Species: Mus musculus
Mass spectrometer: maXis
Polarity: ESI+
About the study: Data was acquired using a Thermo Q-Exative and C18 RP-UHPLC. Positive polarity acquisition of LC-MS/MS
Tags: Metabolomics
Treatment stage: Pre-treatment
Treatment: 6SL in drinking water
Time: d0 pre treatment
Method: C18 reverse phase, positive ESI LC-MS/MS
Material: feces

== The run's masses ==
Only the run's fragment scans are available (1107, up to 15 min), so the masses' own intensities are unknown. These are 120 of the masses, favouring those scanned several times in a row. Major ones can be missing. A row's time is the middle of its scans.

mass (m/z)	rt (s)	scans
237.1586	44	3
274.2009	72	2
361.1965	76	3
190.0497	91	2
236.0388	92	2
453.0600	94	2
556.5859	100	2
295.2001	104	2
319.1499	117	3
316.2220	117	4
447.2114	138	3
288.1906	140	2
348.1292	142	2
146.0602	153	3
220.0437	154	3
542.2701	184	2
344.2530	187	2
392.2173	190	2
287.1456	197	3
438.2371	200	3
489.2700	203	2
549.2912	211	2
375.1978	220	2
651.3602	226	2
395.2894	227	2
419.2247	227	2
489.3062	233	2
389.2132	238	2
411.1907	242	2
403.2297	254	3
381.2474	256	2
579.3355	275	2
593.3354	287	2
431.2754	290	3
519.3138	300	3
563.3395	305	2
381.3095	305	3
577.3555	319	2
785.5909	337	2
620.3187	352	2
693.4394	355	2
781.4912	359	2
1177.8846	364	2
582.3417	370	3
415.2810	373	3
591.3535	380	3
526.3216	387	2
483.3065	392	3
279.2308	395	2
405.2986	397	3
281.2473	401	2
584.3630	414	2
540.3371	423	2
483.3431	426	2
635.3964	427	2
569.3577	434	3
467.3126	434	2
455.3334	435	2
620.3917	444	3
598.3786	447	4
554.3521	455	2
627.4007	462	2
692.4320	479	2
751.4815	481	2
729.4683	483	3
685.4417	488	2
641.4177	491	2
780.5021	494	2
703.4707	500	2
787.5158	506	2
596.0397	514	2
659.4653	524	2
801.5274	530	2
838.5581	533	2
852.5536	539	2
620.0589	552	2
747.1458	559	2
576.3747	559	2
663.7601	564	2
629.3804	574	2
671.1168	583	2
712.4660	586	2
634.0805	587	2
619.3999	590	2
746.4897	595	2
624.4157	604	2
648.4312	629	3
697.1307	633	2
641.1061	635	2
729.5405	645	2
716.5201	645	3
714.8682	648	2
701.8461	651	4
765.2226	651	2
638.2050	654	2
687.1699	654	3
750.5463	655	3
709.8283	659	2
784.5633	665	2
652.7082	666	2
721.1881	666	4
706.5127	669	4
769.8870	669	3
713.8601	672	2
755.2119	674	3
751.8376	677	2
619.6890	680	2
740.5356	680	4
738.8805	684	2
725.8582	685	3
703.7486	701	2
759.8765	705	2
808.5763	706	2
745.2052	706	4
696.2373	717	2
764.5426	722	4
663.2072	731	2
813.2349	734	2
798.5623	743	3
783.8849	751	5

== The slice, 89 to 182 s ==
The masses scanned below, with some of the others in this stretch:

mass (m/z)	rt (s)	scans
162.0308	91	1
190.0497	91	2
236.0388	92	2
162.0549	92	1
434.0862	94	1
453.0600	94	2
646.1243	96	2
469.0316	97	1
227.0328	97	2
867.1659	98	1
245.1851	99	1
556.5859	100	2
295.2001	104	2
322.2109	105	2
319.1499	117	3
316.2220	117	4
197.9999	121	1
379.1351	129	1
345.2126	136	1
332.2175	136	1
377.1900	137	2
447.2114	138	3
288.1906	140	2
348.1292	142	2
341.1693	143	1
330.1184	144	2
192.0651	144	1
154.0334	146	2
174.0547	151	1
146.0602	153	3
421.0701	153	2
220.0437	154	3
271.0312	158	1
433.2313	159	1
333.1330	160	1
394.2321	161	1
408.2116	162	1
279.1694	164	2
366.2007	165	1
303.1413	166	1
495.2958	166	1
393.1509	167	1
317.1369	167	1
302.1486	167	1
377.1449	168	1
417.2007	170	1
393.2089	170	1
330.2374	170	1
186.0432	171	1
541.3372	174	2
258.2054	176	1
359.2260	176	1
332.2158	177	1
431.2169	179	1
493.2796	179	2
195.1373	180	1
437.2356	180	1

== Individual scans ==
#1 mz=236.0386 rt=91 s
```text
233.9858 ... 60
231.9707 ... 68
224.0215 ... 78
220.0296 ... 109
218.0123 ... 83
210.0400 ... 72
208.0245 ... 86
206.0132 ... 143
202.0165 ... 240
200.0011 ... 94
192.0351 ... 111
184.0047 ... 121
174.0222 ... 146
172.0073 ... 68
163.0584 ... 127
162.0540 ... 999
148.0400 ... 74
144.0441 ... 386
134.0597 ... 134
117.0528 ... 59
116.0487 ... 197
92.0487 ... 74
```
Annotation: Low-mass fragments fit 116.0487 C8H6N+, 92.0487 C6H6N+. No confident formula. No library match.

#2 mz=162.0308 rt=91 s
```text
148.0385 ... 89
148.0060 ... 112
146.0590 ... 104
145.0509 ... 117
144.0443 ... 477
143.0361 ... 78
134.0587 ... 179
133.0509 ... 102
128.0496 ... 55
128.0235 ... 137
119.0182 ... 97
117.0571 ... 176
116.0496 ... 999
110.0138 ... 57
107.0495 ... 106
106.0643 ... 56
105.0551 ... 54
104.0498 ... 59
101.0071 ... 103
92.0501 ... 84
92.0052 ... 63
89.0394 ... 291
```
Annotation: Low-mass fragments fit 107.0495 C7H7O+. No confident formula. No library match.

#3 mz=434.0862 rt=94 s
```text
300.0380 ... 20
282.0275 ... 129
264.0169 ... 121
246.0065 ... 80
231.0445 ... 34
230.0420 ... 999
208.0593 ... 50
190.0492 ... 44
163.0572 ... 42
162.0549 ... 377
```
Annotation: Ranked ion formulas (unconfirmed): C15H20N3O10S+, score 0.36. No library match.

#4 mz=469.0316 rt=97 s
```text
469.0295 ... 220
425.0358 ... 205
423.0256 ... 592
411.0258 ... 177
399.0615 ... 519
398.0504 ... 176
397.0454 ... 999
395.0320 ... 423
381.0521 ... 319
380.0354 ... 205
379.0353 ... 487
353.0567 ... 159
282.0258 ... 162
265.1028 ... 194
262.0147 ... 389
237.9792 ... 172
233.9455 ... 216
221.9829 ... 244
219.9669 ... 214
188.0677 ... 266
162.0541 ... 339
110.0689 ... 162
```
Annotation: Losses from the precursor: CH2O2 to 423.0256, C2H2O3 to 395.0320. No confident formula. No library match.

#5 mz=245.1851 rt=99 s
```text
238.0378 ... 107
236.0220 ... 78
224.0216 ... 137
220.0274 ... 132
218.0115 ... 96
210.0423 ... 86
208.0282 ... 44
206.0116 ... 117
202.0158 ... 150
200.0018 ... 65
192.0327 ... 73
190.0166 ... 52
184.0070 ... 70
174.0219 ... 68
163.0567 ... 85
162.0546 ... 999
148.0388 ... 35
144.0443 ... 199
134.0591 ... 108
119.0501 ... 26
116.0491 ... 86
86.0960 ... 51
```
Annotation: Low-mass fragments fit 86.0960 C5H12N+. No confident formula. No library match.

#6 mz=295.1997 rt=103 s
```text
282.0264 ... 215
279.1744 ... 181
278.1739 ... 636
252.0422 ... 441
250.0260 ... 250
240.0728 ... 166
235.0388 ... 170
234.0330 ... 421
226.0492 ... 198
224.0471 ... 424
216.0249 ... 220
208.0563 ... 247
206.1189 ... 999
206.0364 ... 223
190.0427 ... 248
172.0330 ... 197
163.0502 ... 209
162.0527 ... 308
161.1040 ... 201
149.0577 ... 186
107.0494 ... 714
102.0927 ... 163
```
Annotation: Ion formula probably C16H27N2O3+. A better scan would help confirm this. Much of the strong signal is not assigned to this ion.

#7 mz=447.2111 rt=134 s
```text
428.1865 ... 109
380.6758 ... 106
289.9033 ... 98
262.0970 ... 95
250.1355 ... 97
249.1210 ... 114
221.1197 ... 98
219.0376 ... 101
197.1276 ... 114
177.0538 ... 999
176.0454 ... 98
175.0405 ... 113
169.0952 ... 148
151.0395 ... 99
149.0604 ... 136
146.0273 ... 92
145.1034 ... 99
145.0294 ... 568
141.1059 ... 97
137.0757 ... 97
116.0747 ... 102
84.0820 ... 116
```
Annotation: Ion formula probably C23H31N2O7+. (p = 0.54).
Assigned peaks:
- 151.0395 C8H7O3+
- 177.0538 C10H9O3+
- 197.1276 C10H17N2O2+
- 219.0376 C7H9NO7+•

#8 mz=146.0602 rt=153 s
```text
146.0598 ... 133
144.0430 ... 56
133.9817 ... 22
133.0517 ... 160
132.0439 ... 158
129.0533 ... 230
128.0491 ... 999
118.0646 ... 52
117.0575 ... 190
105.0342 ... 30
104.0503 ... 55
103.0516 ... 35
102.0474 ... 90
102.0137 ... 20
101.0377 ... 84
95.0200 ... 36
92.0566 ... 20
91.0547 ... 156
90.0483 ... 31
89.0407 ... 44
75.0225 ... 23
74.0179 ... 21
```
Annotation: Ion formula C9H8NO+; adduct and structure open. A better scan would help confirm this. (p = 0.93).
Assigned peaks:
- 91.0547 C7H7+ (C2HNO lost)
- 101.0377 C8H5+ (CH3NO lost)
- 117.0575 C8H7N+•
- 118.0646 C8H8N+ (CO lost)
- 128.0491 C9H6N+ (H2O lost)
- 132.0439 C8H6NO+ (CH2 lost)
- 133.0517 C8H7NO+•
- 146.0598 C9H8NO+ precursor

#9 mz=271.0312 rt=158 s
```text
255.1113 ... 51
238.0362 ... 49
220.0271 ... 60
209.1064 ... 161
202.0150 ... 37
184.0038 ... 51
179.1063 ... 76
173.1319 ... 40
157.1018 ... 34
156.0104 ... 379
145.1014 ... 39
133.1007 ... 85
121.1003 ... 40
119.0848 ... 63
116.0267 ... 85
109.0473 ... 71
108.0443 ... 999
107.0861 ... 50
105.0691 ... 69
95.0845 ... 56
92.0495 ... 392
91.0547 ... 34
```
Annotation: [M+H]+ of C9H10N4O2S2, probably sulfamethizole, Cc1nnc(NS(=O)(=O)c2ccc(N)cc2)s1. (p = 0.82). Likely class: Benzene and substituted derivatives.
Assigned peaks:
- 92.0495 C6H6N+ (piece *c1ccc(N)cc1)
- 95.0845 C7H11+
- 108.0443 C6H6NO+
- 116.0267 C3H6N3S+
- 156.0104 C6H6NO2S+ (piece *S(=O)(=O)c1ccc(N)cc1)
Chance of each structure for C9H10N4O2S2 [M+H]+:
- sulfamethizole, Cc1nnc(NS(=O)(=O)c2ccc(N)cc2)s1: 82%
- Cc1nsc(NS(=O)(=O)c2ccc(N)cc2)n1: 3%
- other: 15%

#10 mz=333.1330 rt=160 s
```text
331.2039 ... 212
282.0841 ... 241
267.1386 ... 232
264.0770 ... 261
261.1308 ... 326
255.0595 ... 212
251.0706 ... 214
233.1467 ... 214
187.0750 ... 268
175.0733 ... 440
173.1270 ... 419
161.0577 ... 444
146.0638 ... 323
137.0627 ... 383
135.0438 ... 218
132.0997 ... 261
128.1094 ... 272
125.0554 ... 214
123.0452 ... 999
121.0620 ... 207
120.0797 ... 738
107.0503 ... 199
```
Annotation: Losses from the precursor: C6H10O4 to 187.0750. Low-mass fragments fit 120.0797 C8H10N+. No confident formula. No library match.

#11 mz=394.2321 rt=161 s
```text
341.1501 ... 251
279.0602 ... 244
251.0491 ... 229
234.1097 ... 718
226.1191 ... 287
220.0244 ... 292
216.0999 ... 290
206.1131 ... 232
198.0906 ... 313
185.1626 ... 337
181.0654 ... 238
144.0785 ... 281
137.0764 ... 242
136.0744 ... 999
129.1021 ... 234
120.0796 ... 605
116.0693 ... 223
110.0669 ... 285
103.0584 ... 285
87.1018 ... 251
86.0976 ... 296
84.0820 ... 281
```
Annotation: Low-mass fragments fit 129.1021 C6H13N2O+. No confident formula. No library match.

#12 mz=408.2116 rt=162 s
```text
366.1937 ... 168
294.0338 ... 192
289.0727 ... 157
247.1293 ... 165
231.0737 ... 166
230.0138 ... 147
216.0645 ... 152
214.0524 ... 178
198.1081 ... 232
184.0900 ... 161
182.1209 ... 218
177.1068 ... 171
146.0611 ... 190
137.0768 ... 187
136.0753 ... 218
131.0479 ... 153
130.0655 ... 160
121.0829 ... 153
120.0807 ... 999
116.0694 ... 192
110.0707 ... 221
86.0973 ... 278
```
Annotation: Ion formula probably C20H30N3O6+.

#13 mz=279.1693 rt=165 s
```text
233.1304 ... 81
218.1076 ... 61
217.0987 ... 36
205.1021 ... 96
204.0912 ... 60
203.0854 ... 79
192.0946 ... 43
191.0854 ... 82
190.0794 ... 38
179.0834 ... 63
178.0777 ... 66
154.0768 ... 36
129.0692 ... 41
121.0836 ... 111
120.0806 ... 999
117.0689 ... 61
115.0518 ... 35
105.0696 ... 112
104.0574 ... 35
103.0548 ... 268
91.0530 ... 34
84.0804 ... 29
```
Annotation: Ion C15H23N2O3+, likely [M+H]+ of C15H22N2O3; structure open. (p = 0.90).
Assigned peaks:
- 103.0548 C8H7+
- 105.0696 C8H9+
- 117.0689 C9H9+
- 120.0806 C8H10N+
- 129.0692 C10H9+
Chance of each structure for C15H22N2O3 [M+H]+:
- H-Phe-Leu-OH, CC(C)CC(NC(=O)C(N)Cc1ccccc1)C(=O)O: 20%
- Phenylalanylisoleucine, CCC(C)C(NC(=O)C(N)Cc1ccccc1)C(=O)O: 3%
- other: 77%

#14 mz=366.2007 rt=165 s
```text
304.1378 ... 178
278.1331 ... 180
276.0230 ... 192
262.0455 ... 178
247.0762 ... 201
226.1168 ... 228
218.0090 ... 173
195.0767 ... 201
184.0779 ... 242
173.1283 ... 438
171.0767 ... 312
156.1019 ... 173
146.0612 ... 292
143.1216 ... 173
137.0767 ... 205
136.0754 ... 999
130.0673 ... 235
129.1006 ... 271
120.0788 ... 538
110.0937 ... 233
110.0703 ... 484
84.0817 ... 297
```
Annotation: Ion formula C18H28N3O5+; adduct and structure open. A better scan would help confirm this.

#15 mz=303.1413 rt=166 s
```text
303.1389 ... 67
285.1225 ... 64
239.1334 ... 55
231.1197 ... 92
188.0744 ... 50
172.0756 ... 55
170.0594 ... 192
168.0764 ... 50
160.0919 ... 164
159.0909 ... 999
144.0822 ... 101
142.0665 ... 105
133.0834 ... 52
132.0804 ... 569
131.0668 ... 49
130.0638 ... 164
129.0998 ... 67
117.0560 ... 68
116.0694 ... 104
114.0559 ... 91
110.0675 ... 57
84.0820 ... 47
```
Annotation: Low-mass fragments fit 159.0909 C10H11N2+, 132.0804 C9H10N+. No confident formula. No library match.

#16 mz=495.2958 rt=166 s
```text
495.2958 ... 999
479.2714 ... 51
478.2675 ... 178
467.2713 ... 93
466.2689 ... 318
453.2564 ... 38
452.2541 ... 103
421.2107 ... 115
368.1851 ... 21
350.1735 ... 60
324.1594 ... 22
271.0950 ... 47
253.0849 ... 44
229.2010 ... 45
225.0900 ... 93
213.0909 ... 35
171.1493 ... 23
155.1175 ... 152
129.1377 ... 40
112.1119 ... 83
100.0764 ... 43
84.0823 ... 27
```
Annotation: Ion C28H39N4O4+, likely [M+H]+ of C28H38N4O4; structure open. (p = 0.77).
Assigned peaks:
- 112.1119 C7H14N+
- 129.1377 C7H17N2+
- 155.1175 C8H15N2O+
- 171.1493 C9H19N2O+
- 213.0909 C14H13O2+
- 225.0900 C15H13O2+
- 229.2010 C11H25N4O+
- 253.0849 C16H13O3+
- 271.0950 C16H15O4+
- 324.1594 C20H22NO3+
- 350.1735 C22H24NO3+
- 368.1851 C22H26NO4+
- 421.2107 C25H29N2O4+ (C3H10N2 lost)
- 452.2541 C26H34N3O4+ (C2H5N lost)
- 466.2689 C27H36N3O4+ (CH3N lost)
- 478.2675 C28H36N3O4+ (NH3 lost)
- 495.2958 C28H39N4O4+ precursor
Chance of each structure for C28H38N4O4 [M+H]+:
- O=C1CC2NCCCNCCCCN(CCCN1)C(=O)CCc1ccc(O)c(c1)Oc1ccc2cc1 (in silico): 17%
- other: 83%

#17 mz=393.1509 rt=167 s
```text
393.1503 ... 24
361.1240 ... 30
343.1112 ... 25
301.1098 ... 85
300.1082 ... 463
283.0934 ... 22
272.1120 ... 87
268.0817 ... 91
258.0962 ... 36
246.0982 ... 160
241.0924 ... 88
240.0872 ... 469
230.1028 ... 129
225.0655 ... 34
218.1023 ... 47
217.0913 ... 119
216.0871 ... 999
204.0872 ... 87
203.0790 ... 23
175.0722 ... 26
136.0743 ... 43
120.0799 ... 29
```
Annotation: Tentatively COC(=O)NC(C(=O)OC)C(O)Cc1c(C)nc2n(C)c3nc[nH]c3c(=O)n12 (C16H20N6O6, [M+H]+). (p = 0.65).
Assigned peaks:
- 204.0872 C9H10N5O+
- 216.0871 C10H10N5O+
- 230.1028 C11H12N5O+
- 240.0872 C12H10N5O+
- 246.0982 C11H12N5O2+
- 272.1120 C12H18NO6+
- 300.1082 C14H14N5O3+ (C2H7NO3 lost)
- 393.1503 C16H21N6O6+ precursor
Chance of each structure for C16H20N6O6 [M+H]+:
- COC(=O)NC(C(=O)OC)C(O)Cc1c(C)nc2n(C)c3nc[nH]c3c(=O)n12: 65%
- COC(=O)NC(CC(O)c1c(C)nc2n(C)c3nc[nH]c3c(=O)n12)C(=O)OC (in silico): 3%
- other: 32%

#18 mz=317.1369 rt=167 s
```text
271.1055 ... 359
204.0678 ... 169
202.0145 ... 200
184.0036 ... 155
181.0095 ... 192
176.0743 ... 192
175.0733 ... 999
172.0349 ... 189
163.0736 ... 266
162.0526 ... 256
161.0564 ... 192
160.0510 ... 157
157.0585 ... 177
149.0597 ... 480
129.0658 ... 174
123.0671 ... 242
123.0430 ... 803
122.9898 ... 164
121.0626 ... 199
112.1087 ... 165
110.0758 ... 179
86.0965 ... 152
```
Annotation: Low-mass fragments fit 129.0658 C5H9N2O2+, 86.0965 C5H12N+. No confident formula. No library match.

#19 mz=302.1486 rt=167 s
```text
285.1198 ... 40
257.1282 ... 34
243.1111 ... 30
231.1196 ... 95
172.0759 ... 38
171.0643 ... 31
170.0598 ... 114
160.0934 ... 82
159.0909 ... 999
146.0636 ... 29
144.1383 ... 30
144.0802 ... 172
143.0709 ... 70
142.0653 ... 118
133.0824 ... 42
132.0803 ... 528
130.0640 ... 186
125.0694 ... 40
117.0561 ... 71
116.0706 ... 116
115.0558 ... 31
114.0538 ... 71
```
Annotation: Likely trp-pro, NC(Cc1c[nH]c2ccccc12)C(=O)N1CCCC1C(=O)O or a close isomer (C16H19N3O3, [M+H]+). (p = 0.82).
Assigned peaks:
- 114.0538 C5H8NO2+
- 116.0706 C5H10NO2+
- 130.0640 C9H8N+
- 132.0803 C9H10N+
- 142.0653 C10H8N+
- 144.0802 C10H10N+
- 159.0909 C10H11N2+
- 170.0598 C11H8NO+

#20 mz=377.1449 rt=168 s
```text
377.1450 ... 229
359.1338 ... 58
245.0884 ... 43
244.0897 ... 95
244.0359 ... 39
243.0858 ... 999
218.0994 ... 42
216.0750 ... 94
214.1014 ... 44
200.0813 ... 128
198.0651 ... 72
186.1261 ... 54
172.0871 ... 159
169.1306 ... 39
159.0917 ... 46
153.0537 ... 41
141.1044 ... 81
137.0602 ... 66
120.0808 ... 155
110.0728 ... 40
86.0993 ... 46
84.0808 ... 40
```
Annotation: [M+H]+ of C17H20N4O6, probably Riboflavin, Cc1cc2nc3c(=O)[nH]c(=O)nc-3n(CC(O)C(O)C(O)CO)c2cc1C. (p = 0.86).
Assigned peaks:
- 84.0808 C5H10N+
- 120.0808 C8H10N+
- 137.0602 C8H9O2+
- 153.0537 C8H9O3+
- 159.0917 C10H11N2+
- 172.0871 C10H10N3+
- 198.0651 C11H8N3O+
- 200.0813 C11H10N3O+
- 243.0858 C11H15O6+
- 359.1338 C17H19N4O5+ (H2O lost)
- 377.1450 C17H21N4O6+ precursor
Chance of each structure for C17H20N4O6 [M+H]+:
- Riboflavin, Cc1cc2nc3c(=O)[nH]c(=O)nc-3n(CC(O)C(O)C(O)CO)c2cc1C: 86%
- other: 14%

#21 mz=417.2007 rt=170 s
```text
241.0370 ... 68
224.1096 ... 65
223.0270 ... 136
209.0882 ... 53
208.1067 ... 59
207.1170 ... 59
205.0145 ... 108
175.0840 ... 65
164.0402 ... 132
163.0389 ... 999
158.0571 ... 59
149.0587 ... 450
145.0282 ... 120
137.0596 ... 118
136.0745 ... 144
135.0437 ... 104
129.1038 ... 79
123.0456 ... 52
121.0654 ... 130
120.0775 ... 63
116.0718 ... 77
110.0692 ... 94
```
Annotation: Ion formula probably C22H29N2O6+. A better scan would help confirm this. (p = 0.80).
Assigned peaks:
- 135.0437 C8H7O2+
- 136.0745 C8H10NO+
- 137.0596 C8H9O2+
- 145.0282 C9H5O2+
- 149.0587 C9H9O2+
- 163.0389 C9H7O3+
- 207.1170 C16H15+

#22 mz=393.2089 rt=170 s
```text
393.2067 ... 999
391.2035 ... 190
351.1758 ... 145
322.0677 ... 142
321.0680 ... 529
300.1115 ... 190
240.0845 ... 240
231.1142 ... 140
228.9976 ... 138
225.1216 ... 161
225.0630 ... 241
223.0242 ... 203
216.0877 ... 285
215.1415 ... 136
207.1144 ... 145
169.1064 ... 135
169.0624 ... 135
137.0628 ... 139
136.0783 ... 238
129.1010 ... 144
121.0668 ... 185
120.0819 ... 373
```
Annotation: No confident formula. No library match.

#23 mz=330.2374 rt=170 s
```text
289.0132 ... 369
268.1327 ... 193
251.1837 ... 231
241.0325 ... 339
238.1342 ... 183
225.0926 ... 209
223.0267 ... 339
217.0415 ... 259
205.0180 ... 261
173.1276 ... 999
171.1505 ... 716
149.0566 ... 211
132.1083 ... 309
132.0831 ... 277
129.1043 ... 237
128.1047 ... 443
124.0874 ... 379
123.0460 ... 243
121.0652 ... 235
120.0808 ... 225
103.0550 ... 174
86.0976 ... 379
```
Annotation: Ion formula C16H32N3O4+; adduct and structure open. A better scan would help confirm this. Much of the strong signal is not assigned to this ion.

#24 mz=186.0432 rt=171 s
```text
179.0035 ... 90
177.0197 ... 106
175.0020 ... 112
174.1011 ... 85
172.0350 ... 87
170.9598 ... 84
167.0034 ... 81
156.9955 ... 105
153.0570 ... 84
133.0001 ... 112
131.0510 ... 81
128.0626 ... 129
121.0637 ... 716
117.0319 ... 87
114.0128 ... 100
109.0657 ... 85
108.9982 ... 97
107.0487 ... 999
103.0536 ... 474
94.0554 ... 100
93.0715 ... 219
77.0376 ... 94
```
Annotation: Low-mass fragments fit 107.0487 C7H7O+. No confident formula. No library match.

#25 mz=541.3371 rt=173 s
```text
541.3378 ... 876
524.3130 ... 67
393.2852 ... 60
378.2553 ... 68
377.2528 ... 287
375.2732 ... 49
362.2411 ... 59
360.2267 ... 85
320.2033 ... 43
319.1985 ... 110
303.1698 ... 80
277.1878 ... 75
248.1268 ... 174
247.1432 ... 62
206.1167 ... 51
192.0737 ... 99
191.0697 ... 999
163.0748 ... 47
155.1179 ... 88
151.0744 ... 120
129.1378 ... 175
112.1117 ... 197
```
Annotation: Ion C30H45N4O5+, likely [M+H]+ of C30H44N4O5; structure open. (p = 0.87).
Assigned peaks:
- 112.1117 C7H14N+
- 129.1378 C7H17N2+
- 151.0744 C9H11O2+
- 155.1179 C8H15N2O+
- 163.0748 C10H11O2+
- 191.0697 C11H11O3+
- 206.1167 C12H16NO2+
- 247.1432 C14H19N2O2+
- 248.1268 C14H18NO3+
- 303.1698 C17H23N2O3+
- 360.2267 C20H30N3O3+
- 375.2732 C21H35N4O2+
- 377.2528 C20H33N4O3+
- 393.2852 C21H37N4O3+
- 541.3378 C30H45N4O5+ precursor

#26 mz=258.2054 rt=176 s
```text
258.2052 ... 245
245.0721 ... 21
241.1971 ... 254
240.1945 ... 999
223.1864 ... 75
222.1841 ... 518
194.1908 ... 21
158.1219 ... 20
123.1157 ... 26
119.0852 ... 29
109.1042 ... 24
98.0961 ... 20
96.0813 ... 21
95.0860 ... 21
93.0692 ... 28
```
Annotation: Ion C14H28NO3+, likely [M+H]+ of C14H27NO3; structure open. (p = 0.90).
Assigned peaks:
- 222.1841 C14H24NO+ (2 H2O lost)
- 240.1945 C14H26NO2+ (H2O lost)
- 258.2052 C14H28NO3+ precursor
Chance of each structure for C14H27NO3 [M+H]+:
- CC1NC(CCCCCCCC(=O)O)CCC1O: 20%
- other: 80%

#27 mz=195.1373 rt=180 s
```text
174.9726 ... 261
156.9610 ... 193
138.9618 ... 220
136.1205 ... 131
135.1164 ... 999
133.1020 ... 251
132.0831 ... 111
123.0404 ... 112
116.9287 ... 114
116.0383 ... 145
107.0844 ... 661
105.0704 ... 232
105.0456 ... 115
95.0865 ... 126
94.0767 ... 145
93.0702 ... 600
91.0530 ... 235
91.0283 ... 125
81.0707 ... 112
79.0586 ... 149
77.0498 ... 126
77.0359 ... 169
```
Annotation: Ion C12H19O2+, likely [M+H]+ of C12H18O2; structure open.

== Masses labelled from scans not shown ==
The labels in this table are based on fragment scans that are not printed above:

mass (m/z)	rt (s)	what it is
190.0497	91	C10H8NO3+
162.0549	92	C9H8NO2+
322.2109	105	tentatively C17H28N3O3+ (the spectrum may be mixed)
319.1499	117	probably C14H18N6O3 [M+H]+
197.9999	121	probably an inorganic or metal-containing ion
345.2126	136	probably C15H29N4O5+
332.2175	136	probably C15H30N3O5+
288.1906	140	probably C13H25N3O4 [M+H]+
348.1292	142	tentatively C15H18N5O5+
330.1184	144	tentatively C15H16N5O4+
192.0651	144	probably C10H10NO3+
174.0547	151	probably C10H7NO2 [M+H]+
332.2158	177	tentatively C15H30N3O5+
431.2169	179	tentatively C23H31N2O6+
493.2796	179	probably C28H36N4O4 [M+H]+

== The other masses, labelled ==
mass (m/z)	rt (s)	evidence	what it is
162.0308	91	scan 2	unknown
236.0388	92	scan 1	unknown
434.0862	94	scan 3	unknown
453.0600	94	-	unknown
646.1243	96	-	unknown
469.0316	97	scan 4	unknown
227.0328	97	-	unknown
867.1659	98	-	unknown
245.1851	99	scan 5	unknown
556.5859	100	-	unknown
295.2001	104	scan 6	tentatively C16H27N2O3+ (the spectrum may be mixed)
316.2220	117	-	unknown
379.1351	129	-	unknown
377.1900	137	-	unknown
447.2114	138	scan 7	tentatively C23H31N2O7+
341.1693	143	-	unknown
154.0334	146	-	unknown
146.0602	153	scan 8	probably C9H8NO+
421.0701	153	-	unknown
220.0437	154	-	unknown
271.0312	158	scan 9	likely sulfamethizole, C9H10N4O2S2 [M+H]+, often an added standard
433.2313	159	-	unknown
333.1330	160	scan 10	unknown
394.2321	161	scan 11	unknown
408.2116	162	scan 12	tentatively C20H30N3O6+
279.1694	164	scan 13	probably C15H22N2O3 [M+H]+
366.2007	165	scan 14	probably C18H28N3O5+
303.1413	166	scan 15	unknown
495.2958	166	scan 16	probably C28H38N4O4 [M+H]+
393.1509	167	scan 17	tentatively COC(=O)NC(C(=O)OC)C(O)Cc1c(C)nc2n(C)c3nc[nH]c3c(=O)n12, C16H20N6O6 [M+H]+
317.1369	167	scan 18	unknown
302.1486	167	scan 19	likely trp-pro or an isomer, C16H19N3O3 [M+H]+
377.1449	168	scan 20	likely Riboflavin, C17H20N4O6 [M+H]+
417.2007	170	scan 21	tentatively C22H29N2O6+
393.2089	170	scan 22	unknown
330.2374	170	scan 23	probably C16H32N3O4+ (the spectrum may be mixed)
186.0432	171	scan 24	unknown
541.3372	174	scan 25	probably C30H44N4O5 [M+H]+
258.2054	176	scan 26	probably C14H27NO3 [M+H]+
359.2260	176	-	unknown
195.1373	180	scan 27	probably C12H18O2 [M+H]+
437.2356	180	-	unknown